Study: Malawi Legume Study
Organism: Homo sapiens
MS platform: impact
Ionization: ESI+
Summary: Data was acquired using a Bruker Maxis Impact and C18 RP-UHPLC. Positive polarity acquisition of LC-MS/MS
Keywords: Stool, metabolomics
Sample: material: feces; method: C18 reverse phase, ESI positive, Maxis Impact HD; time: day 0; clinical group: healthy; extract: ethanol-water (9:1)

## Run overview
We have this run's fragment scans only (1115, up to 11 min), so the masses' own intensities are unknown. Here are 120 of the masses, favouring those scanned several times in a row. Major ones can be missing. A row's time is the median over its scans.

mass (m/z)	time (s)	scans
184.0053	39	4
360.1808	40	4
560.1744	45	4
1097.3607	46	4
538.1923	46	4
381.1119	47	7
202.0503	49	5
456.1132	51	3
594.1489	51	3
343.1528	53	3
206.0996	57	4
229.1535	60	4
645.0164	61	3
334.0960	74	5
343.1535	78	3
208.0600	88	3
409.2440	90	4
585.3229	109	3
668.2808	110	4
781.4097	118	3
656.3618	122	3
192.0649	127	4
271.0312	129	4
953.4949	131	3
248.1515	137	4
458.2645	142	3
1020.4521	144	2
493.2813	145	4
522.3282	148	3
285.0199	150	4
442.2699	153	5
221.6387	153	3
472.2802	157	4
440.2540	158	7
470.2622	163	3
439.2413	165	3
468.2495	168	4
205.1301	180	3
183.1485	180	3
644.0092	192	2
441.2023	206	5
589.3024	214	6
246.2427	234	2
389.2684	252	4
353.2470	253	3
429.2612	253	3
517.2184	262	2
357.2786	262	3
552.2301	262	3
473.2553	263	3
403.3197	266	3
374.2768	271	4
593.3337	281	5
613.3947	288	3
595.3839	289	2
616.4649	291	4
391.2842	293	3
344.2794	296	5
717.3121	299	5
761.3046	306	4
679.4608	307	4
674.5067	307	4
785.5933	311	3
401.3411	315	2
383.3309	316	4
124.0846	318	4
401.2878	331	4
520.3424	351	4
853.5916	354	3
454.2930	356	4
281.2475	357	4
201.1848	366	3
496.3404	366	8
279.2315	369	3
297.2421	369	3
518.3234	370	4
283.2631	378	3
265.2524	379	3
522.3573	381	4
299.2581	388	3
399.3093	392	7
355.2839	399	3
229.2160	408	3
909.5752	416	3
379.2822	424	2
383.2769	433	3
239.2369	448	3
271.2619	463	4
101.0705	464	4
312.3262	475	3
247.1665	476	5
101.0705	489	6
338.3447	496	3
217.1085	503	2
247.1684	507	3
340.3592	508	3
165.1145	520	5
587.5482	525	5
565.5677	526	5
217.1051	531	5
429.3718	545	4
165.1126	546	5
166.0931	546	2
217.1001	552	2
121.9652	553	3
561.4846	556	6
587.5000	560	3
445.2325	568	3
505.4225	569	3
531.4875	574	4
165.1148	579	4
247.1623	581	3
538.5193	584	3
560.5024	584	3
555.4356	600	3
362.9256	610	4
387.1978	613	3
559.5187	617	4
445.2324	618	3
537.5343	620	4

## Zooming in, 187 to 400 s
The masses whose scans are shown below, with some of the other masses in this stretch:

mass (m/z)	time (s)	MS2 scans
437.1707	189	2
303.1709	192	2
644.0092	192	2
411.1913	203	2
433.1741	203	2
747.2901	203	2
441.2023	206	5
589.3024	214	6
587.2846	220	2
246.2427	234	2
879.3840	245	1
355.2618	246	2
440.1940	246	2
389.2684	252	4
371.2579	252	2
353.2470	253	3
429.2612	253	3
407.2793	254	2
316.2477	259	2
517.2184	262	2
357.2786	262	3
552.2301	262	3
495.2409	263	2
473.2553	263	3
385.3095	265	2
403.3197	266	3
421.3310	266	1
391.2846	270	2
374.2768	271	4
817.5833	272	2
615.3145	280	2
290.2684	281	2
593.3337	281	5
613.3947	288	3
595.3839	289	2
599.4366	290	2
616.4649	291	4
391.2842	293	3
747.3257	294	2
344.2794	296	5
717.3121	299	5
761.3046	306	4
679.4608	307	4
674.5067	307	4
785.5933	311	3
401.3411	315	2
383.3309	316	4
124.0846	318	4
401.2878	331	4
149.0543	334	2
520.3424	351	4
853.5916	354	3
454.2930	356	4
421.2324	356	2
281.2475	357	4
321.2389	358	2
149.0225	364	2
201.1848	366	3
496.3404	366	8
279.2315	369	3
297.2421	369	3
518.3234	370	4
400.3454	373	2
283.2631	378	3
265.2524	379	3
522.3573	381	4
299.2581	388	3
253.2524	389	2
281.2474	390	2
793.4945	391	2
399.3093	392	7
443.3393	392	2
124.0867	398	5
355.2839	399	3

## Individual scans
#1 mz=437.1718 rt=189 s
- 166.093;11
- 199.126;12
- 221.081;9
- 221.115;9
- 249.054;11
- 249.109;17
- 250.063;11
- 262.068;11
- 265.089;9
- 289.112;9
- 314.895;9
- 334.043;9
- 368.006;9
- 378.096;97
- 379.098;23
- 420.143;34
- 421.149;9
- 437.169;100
Best ion formula, uncertain: C24H25N2O6+. A better scan would help confirm this.
Assigned peaks:
  221.081 C12H13O4+
  221.115 C8H17N2O5+
  249.054 C16H9O3+
  249.109 C9H17N2O6+
  378.096 C21H16NO6+ (loss of C3H9N)
  420.143 C24H22NO6+ (loss of NH3)
  437.169 C24H25N2O6+ precursor

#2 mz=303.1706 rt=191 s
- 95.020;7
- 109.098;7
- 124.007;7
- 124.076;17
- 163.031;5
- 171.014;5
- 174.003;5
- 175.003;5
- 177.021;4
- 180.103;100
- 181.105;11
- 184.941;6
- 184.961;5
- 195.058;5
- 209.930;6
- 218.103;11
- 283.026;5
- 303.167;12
Ion C17H23N2O3+, likely [M+H]+ of C17H22N2O3; structure open.
Assigned peaks:
  124.076 C7H10NO+
  180.103 C10H14NO2+
  303.167 C17H23N2O3+ precursor

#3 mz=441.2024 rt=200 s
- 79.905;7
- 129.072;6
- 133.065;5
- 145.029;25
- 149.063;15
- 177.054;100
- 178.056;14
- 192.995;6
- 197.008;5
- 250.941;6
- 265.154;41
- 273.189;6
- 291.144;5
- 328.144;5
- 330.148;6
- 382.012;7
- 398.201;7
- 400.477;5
[M+H]+ of C24H28N2O6; probably Diferuloyl putrescine, COc1cc(C=CC(=O)NCCCCNC(=O)C=Cc2ccc(O)c(OC)c2)ccc1O or a near isomer. Likely class: Cinnamic acids and derivatives.
Possible structures for C24H28N2O6 [M+H]+ (probability):
  Diferuloyl putrescine, COc1cc(C=CC(=O)NCCCCNC(=O)C=Cc2ccc(O)c(OC)c2)ccc1O, p=0.44
  COc1ccc(C=CC(=O)NCCCCNC(=O)C=Cc2ccc(OC)c(O)c2)cc1O, p=0.12
  COc1cc(C=CC(=O)N(CCCCN)C(=O)C=Cc2ccc(O)c(OC)c2)ccc1O, p=0.03
  other, p=0.41
Assigned peaks:
  133.065 C9H9O+
  145.029 C9H5O2+
  177.054 C10H9O3+
  197.008 C8H5O6+
  265.154 C14H21N2O3+
  330.148 C22H20NO2+

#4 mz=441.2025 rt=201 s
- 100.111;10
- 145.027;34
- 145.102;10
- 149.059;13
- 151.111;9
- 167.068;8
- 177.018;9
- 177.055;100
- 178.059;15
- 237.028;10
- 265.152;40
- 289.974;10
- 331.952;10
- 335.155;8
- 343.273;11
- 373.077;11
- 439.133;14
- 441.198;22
Likely Diferuloyl putrescine, COc1cc(C=CC(=O)NCCCCNC(=O)C=Cc2ccc(O)c(OC)c2)ccc1O (C24H28N2O6, [M+H]+).

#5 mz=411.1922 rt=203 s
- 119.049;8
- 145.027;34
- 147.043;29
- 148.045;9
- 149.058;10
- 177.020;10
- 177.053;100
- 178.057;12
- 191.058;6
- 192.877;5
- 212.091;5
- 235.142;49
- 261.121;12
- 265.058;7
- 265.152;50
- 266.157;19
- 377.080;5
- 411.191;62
The ion is C23H27N2O5+. A better scan would help confirm this.

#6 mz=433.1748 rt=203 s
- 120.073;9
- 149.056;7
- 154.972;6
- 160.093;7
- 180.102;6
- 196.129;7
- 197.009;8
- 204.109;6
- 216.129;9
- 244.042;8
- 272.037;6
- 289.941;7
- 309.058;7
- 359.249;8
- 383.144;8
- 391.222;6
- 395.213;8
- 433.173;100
Best ion formula, uncertain: C23H26N2NaO5+. This ion alone may not settle the call.

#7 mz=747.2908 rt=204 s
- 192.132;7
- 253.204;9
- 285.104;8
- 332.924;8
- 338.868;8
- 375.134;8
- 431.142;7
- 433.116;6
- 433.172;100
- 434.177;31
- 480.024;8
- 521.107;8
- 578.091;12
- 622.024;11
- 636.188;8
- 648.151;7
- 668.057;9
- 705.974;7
Unknown.

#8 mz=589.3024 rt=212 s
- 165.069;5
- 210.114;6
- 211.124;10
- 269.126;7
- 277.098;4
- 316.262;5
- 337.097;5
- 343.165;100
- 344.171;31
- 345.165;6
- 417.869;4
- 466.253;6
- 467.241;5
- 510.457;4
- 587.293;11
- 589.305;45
Best ion formula, uncertain: C33H41N4O6+. Likely class: Tetrapyrroles and derivatives.
Possible structures for C33H40N4O6 [M+H]+ (probability):
  C=CC1=C(C)C(CC2=NC(=Cc3[nH]c(CC4NC(=O)C(C)=C4CC)c(C)c3CCC(=O)O)C(CCC(=O)O)=C2C)NC1=O, p=0.49
  other, p=0.51
Assigned peaks:
  165.069 C13H9+
  210.114 C11H16NO3+
  211.124 C14H15N2+
  277.098 C17H13N2O2+
  343.165 C19H23N2O4+
  589.305 C33H41N4O6+ precursor

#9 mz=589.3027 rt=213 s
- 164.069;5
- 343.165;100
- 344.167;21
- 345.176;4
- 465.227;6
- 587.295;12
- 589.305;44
[M+H]+ of C33H40N4O6; best candidate, uncertain: C=CC1=C(C)C(CC2=NC(=Cc3[nH]c(CC4NC(=O)C(C)=C4CC)c(C)c3CCC(=O)O)C(CCC(=O)O)=C2C)NC1=O. Likely class: Tetrapyrroles and derivatives.
Possible structures for C33H40N4O6 [M+H]+ (probability):
  C=CC1=C(C)C(CC2=NC(=Cc3[nH]c(CC4NC(=O)C(C)=C4CC)c(C)c3CCC(=O)O)C(CCC(=O)O)=C2C)NC1=O, p=0.57
  other, p=0.43
Assigned peaks:
  343.165 C19H23N2O4+
  345.176 C14H25N4O6+
  465.227 C28H33O6+
  589.305 C33H41N4O6+ precursor

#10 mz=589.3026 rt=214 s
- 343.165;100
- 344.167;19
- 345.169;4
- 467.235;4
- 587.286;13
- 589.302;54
[M+H]+ of C33H40N4O6; best candidate, uncertain: C=CC1=C(C)C(CC2=NC(=Cc3[nH]c(CC4NC(=O)C(C)=C4CC)c(C)c3CCC(=O)O)C(CCC(=O)O)=C2C)NC1=O. Likely class: Tetrapyrroles and derivatives.
Possible structures for C33H40N4O6 [M+H]+ (probability):
  C=CC1=C(C)C(CC2=NC(=Cc3[nH]c(CC4NC(=O)C(C)=C4CC)c(C)c3CCC(=O)O)C(CCC(=O)O)=C2C)NC1=O, p=0.59
  other, p=0.41
Assigned peaks:
  343.165 C19H23N2O4+
  467.235 C30H31N2O3+
  589.302 C33H41N4O6+ precursor

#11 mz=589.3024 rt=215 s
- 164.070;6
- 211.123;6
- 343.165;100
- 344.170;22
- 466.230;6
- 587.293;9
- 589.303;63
[M+H]+ of C33H40N4O6; best candidate, uncertain: C=CC1=C(C)C(CC2=NC(=Cc3[nH]c(CC4NC(=O)C(C)=C4CC)c(C)c3CCC(=O)O)C(CCC(=O)O)=C2C)NC1=O. Likely class: Tetrapyrroles and derivatives.
Possible structures for C33H40N4O6 [M+H]+ (probability):
  C=CC1=C(C)C(CC2=NC(=Cc3[nH]c(CC4NC(=O)C(C)=C4CC)c(C)c3CCC(=O)O)C(CCC(=O)O)=C2C)NC1=O, p=0.59
  other, p=0.41
Assigned peaks:
  164.070 C9H10NO2+
  211.123 C14H15N2+
  343.165 C19H23N2O4+
  466.230 C26H32N3O5+
  589.303 C33H41N4O6+ precursor

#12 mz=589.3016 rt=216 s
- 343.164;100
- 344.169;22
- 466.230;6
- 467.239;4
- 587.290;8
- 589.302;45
[M+H]+ of C33H40N4O6; best candidate, uncertain: C=CC1=C(C)C(CC2=NC(=Cc3[nH]c(CC4NC(=O)C(C)=C4CC)c(C)c3CCC(=O)O)C(CCC(=O)O)=C2C)NC1=O. Likely class: Tetrapyrroles and derivatives.
Possible structures for C33H40N4O6 [M+H]+ (probability):
  C=CC1=C(C)C(CC2=NC(=Cc3[nH]c(CC4NC(=O)C(C)=C4CC)c(C)c3CCC(=O)O)C(CCC(=O)O)=C2C)NC1=O, p=0.59
  other, p=0.41
Assigned peaks:
  343.164 C19H23N2O4+
  466.230 C26H32N3O5+
  589.302 C33H41N4O6+ precursor

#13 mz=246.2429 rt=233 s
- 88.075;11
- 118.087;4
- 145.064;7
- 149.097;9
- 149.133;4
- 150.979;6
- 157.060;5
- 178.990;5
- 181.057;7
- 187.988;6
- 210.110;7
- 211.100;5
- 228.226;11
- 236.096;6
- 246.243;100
Ion C14H32NO2+, likely [M+H]+ of C14H31NO2; structure open.

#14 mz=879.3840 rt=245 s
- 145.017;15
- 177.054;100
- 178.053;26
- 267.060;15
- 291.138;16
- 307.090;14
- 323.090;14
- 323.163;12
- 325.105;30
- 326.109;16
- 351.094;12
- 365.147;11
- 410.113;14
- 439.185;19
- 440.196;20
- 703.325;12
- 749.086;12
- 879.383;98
Ion C48H55N4O12+, likely [M+H]+ of C48H54N4O12; structure open. A better scan would help confirm this.
Assigned peaks:
  267.060 C11H11N2O6+
  291.138 C20H19O2+
  323.163 C21H23O3+
  326.109 C11H20NO10+
  410.113 C24H16N3O4+
  440.196 C27H26N3O3+
  879.383 C48H55N4O12+ precursor

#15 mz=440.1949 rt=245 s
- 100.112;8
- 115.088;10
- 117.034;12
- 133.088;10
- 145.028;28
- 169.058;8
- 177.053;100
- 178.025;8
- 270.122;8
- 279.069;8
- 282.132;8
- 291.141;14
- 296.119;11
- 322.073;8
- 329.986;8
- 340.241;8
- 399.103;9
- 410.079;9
Best ion formula, uncertain: C21H30NO9+. A better scan would help confirm this.
Assigned peaks:
  117.034 C8H5O+
  145.028 C9H5O2+
  177.053 C10H9O3+
  282.132 C14H20NO5+

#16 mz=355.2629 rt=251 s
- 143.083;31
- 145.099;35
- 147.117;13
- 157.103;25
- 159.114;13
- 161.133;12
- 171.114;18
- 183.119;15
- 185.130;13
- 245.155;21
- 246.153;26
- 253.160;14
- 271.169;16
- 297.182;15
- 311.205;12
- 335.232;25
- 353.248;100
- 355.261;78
Best ion formula, uncertain: C24H35O2+.

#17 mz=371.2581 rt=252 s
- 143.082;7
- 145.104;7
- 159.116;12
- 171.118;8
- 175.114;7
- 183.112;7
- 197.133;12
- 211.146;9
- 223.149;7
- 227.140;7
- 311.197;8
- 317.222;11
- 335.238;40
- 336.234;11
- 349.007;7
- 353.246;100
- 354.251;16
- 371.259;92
The ion is C24H35O3+. Likely class: Steroids and steroid derivatives. A better scan would help confirm this.
Assigned peaks:
  159.116 C12H15+
  171.118 C13H15+
  197.133 C15H17+
  223.149 C17H19+
  335.238 C24H31O+ (loss of 2 H2O)
  353.246 C24H33O2+ (loss of H2O)

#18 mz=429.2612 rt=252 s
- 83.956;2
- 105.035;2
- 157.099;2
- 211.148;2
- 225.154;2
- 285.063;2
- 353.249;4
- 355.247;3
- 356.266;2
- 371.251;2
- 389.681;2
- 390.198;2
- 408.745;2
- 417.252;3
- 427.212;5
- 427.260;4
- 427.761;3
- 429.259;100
Best ion formula, uncertain: C24H38NaO5+. A better scan would help confirm this.

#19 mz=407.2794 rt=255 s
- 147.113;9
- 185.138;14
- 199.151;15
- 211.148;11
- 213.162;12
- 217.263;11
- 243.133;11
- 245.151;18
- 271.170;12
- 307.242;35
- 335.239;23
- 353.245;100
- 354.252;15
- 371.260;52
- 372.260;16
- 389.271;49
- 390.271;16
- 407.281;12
[M+H]+ of C24H38O5; best candidate, uncertain: 3-alpha-7-beta-12-keto, CC(CCC(=O)O)C1CCC2C3C(O)CC4CC(O)CCC4(C)C3CC(=O)C12C. Likely class: Steroids and steroid derivatives.
Possible structures for C24H38O5 [M+H]+ (probability):
  3-alpha-7-beta-12-keto, CC(CCC(=O)O)C1CCC2C3C(O)CC4CC(O)CCC4(C)C3CC(=O)C12C, p=0.54
  3alpha,12beta-Dihydroxy-11-oxo-5beta-cholan-24-oic Acid, CC(CCC(=O)O)C1CCC2C3CCC4CC(O)CCC4(C)C3C(=O)C(O)C12C, p=0.05
  CC(CCC(=O)O)C1CC(=O)C2C3CCC4CC(O)CCC4(C)C3CC(O)C12C, p=0.04
  other, p=0.37
Assigned peaks:
  211.148 C16H19+
  213.162 C16H21+
  307.242 C23H31+
  335.239 C24H31O+
  353.245 C24H33O2+ (loss of 3 H2O)
  371.260 C24H35O3+ (loss of 2 H2O)
  389.271 C24H37O4+ (loss of H2O)
  407.281 C24H39O5+ precursor

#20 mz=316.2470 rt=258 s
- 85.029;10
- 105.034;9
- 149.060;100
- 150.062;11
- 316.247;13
Best ion formula, uncertain: C17H34NO4+.
Assigned peaks:
  85.029 C4H5O2+
  105.034 C7H5O+
  149.060 C9H9O2+
  316.247 C17H34NO4+ precursor

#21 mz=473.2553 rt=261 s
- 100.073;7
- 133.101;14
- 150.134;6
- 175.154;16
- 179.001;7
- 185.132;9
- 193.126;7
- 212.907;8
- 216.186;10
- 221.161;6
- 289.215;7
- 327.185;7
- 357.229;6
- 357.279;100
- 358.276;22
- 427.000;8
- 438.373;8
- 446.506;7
The ion is C24H41O7S+. A better scan would help confirm this.

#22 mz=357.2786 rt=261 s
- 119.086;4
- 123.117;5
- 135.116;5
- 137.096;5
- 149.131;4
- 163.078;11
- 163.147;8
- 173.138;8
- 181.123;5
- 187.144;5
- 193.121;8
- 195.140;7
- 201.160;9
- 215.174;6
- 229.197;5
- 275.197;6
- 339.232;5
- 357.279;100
Best ion formula, uncertain: C24H37O2+.

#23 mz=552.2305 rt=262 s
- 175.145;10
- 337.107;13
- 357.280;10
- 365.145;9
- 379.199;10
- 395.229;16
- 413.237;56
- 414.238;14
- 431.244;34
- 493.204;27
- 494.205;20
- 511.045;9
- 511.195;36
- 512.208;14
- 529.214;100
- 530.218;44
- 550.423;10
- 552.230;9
No confident match or formula.

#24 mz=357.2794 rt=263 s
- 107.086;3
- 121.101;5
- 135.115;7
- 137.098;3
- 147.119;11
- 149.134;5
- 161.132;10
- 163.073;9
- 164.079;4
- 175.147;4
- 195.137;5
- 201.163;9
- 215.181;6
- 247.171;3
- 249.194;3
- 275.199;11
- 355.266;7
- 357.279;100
The ion is C24H37O2+.

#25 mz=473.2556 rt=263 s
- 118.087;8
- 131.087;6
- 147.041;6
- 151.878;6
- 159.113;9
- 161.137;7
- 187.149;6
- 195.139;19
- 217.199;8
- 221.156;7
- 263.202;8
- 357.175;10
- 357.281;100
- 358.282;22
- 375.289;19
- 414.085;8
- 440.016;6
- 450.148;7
Ion C24H41O7S+, likely [M+H]+ of C24H40O7S; structure open. Likely class: Steroids and steroid derivatives.
Assigned peaks:
  161.137 C9H21S+
  187.149 C14H19+
  195.139 C12H19O2+
  217.199 C13H29S+
  221.156 C11H25O2S+
  357.175 C18H29O5S+
  357.281 C21H41O2S+
  375.289 C24H39O3+ (loss of H2O4S)

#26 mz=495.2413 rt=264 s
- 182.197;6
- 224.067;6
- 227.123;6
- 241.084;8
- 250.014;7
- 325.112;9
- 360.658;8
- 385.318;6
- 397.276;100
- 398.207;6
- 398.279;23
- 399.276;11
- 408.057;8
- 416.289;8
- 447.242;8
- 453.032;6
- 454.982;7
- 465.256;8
Appears at about the same time as scan 25, and together they fit one molecule, C24H40O7S, as [M+H]+ there and [M+Na]+ here. The ion is then C24H40NaO7S+.

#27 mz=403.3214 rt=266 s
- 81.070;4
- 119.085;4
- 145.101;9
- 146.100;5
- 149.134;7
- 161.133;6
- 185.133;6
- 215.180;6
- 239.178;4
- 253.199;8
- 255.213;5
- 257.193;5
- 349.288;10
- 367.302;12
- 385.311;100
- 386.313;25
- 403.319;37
[M+H-2H2O]+ of C26H46O5; a weak lead is CC(CCC(O)CCO)C1CCC2C3C(O)CC4CC(O)CCC4(C)C3CC(O)C12C or something close to it. Likely class: Steroids and steroid derivatives.
Assigned peaks:
  81.070 C6H9+
  119.085 C9H11+
  145.101 C11H13+
  161.133 C12H17+
  185.133 C14H17+
  215.180 C16H23+
  349.288 C26H37+ (loss of 3 H2O)
  367.302 C26H39O+ (loss of 2 H2O)
  385.311 C26H41O2+ (loss of H2O)
  403.319 C26H43O3+ precursor

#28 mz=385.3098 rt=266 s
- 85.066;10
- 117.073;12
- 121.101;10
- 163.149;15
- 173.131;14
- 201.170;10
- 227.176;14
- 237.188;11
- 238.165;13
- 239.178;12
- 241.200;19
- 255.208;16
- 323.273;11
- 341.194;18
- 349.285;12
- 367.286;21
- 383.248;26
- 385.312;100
The ion is C26H41O2+. A better scan would help confirm this.

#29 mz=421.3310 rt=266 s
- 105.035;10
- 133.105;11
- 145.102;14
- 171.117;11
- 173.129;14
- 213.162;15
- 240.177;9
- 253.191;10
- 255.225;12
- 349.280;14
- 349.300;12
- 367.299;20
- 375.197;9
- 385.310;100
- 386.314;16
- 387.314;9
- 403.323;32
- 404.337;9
Comes out with scan 27, and the two masses fit one molecule, C26H46O5, as [M+H-2H2O]+ there and [M+H-H2O]+ here. Without that clue: [M+H]+ of C26H44O4; a weak lead is Obeticholic acid, CCC1C(O)C2C3CCC(C(C)CCC(=O)O)C3(C)CCC2C2(C)CCC(O)CC12 or something close to it. Likely class: Steroids and steroid derivatives.
Possible structures for C26H44O4 [M+H]+ (probability):
  Obeticholic acid, CCC1C(O)C2C3CCC(C(C)CCC(=O)O)C3(C)CCC2C2(C)CCC(O)CC12, p=0.11
  COC(=O)CCC(C)C1CCC2C3C(CCC12C)C1(C)CCC(O)CC1CC3(C)O, p=0.10
  CCC1(O)CC2CC(O)CCC2(C)C2CCC3(C)C(C(C)CCC(=O)O)CCC3C21, p=0.10
  other, p=0.69
Assigned peaks:
  145.102 C11H13+
  171.117 C13H15+
  213.162 C16H21+
  367.299 C26H39O+ (loss of 3 H2O)
  385.310 C26H41O2+ (loss of 2 H2O)
  403.323 C26H43O3+ (loss of H2O)

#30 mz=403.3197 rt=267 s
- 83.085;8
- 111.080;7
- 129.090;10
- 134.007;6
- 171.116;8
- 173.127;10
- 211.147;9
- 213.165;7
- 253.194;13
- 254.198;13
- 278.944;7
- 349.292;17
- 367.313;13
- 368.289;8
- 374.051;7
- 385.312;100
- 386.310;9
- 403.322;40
Best ion formula, uncertain: C26H43O3+.
Assigned peaks:
  83.085 C6H11+
  111.080 C7H11O+
  129.090 C7H13O2+
  171.116 C13H15+
  211.147 C16H19+
  213.165 C16H21+
  385.312 C26H41O2+ (loss of H2O)
  403.322 C26H43O3+ precursor

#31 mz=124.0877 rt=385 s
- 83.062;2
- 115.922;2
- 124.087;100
Best ion formula, uncertain: C6H10N3+. A better scan would help confirm this.

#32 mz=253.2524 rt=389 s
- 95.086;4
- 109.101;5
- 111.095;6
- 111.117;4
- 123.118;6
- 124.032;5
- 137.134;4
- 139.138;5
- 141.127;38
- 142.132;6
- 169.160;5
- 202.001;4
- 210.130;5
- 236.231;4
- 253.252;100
Best ion formula, uncertain: C17H33O+.
Possible structures for C17H32O [M+H]+ (probability):
  Siphonarienone, CCCC(C)CC(C)CC(C)C=C(C)C(=O)CC, p=0.13
  3,3,5-trimethyl-5-octylcyclohexan-1-one, CCCCCCCCC1(C)CC(=O)CC(C)(C)C1, p=0.07
  other, p=0.80
Assigned peaks:
  95.086 C7H11+
  109.101 C8H13+
  111.117 C8H15+
  123.118 C9H15+
  137.134 C10H17+
  141.127 C9H17O+
  169.160 C11H21O+ (loss of C6H12)
  253.252 C17H33O+ precursor

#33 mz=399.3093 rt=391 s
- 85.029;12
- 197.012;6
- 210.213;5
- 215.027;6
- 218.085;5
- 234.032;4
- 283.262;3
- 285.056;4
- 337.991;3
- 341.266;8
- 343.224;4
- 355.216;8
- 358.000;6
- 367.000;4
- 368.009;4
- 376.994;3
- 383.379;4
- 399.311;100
Best ion formula, uncertain: C21H44NaO5+. This ion alone may not settle the call.

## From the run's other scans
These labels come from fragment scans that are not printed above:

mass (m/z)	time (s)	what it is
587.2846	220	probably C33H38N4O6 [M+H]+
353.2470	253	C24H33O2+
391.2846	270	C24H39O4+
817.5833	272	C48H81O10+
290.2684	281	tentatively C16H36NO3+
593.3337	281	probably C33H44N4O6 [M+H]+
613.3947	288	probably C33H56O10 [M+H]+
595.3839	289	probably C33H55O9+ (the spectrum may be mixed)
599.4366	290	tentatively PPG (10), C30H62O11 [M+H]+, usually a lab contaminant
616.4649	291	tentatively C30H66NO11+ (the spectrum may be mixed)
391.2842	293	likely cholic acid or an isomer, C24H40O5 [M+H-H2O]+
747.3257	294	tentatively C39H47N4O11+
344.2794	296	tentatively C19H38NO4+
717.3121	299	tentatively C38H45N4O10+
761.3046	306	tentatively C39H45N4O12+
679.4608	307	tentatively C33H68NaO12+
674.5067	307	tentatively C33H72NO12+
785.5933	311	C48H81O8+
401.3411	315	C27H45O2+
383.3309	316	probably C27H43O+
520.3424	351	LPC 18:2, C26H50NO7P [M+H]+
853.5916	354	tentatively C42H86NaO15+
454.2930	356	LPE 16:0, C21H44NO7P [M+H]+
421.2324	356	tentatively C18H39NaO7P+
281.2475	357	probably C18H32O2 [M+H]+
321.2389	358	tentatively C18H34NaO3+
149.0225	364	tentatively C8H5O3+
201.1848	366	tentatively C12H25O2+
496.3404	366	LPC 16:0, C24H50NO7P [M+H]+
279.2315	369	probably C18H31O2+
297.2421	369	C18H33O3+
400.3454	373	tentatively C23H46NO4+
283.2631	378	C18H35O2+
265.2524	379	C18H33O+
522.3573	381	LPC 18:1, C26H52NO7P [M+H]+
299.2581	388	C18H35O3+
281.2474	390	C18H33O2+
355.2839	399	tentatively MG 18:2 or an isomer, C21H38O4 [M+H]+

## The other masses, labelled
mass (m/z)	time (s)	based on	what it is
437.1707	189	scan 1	tentatively C24H25N2O6+
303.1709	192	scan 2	probably C17H22N2O3 [M+H]+
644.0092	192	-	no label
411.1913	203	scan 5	probably C23H27N2O5+
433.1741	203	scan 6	tentatively C23H26N2NaO5+
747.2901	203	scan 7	no label
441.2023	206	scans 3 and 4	likely Diferuloyl putrescine or an isomer, C24H28N2O6 [M+H]+
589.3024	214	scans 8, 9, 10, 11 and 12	tentatively C=CC1=C(C)C(CC2=NC(=Cc3[nH]c(CC4NC(=O)C(C)=C4CC)c(C)c3CCC(=O)O)C(CCC(=O)O)=C2C)NC1=O, C33H40N4O6 [M+H]+
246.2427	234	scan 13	probably C14H31NO2 [M+H]+
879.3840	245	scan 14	probably C48H54N4O12 [M+H]+
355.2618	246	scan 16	tentatively C24H35O2+
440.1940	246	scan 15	tentatively C21H30NO9+
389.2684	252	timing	probably [M+H-H2O]+ of the molecule that gives 407.2793 (tentatively 3-alpha-7-beta-12-keto)
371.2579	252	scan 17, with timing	probably [M+H-2H2O]+ of the molecule that gives 407.2793 (tentatively 3-alpha-7-beta-12-keto)
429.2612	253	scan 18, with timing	probably [M+Na]+ of the molecule that gives 407.2793 (tentatively 3-alpha-7-beta-12-keto)
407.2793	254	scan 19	tentatively 3-alpha-7-beta-12-keto, C24H38O5 [M+H]+
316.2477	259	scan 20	tentatively C17H34NO4+
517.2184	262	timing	probably [M+2Na-H]+ of the molecule that gives 473.2553 (C24H40O7S)
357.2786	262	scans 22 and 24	tentatively C24H37O2+
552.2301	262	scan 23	no label
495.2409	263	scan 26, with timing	probably [M+Na]+ of the molecule that gives 473.2553 (C24H40O7S)
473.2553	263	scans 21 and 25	probably C24H40O7S [M+H]+
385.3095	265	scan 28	probably C26H41O2+
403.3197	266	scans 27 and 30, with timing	tentatively CC(CCC(O)CCO)C1CCC2C3C(O)CC4CC(O)CCC4(C)C3CC(O)C12C or an isomer, C26H46O5 [M+H-2H2O]+, though it may just be [M+H-H2O]+ of the molecule that gives 421.3310 (tentatively Obeticholic acid or an isomer)
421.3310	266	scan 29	tentatively Obeticholic acid or an isomer, C26H44O4 [M+H]+
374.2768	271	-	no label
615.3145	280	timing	probably [M+Na]+ of the molecule that gives 593.3337 (C33H44N4O6)
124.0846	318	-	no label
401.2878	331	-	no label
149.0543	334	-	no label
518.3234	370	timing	probably [M+Na]+ of the molecule that gives 496.3404 (LPC 16:0)
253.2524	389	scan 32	tentatively C17H33O+
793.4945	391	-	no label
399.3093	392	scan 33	tentatively C21H44NaO5+
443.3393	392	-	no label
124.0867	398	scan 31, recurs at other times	tentatively C6H10N3+ (perhaps background, or a peak's tail)

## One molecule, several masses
- At 254 s, 4 masses probably come from one molecule, tentatively 3-alpha-7-beta-12-keto (C24H38O5): 407.2793 [M+H]+, 429.2612 [M+Na]+, 389.2684 [M+H-H2O]+ and 371.2579 [M+H-2H2O]+.
- At 263 s, 3 masses probably come from one molecule, C24H40O7S: 473.2553 [M+H]+, 495.2409 [M+Na]+ and 517.2184 [M+2Na-H]+.
- At 281 s, 2 masses probably come from one molecule, C33H44N4O6: 593.3337 [M+H]+ and 615.3145 [M+Na]+.
- At 366 s, 2 masses probably come from one molecule, LPC 16:0 (C24H50NO7P): 496.3404 [M+H]+ and 518.3234 [M+Na]+.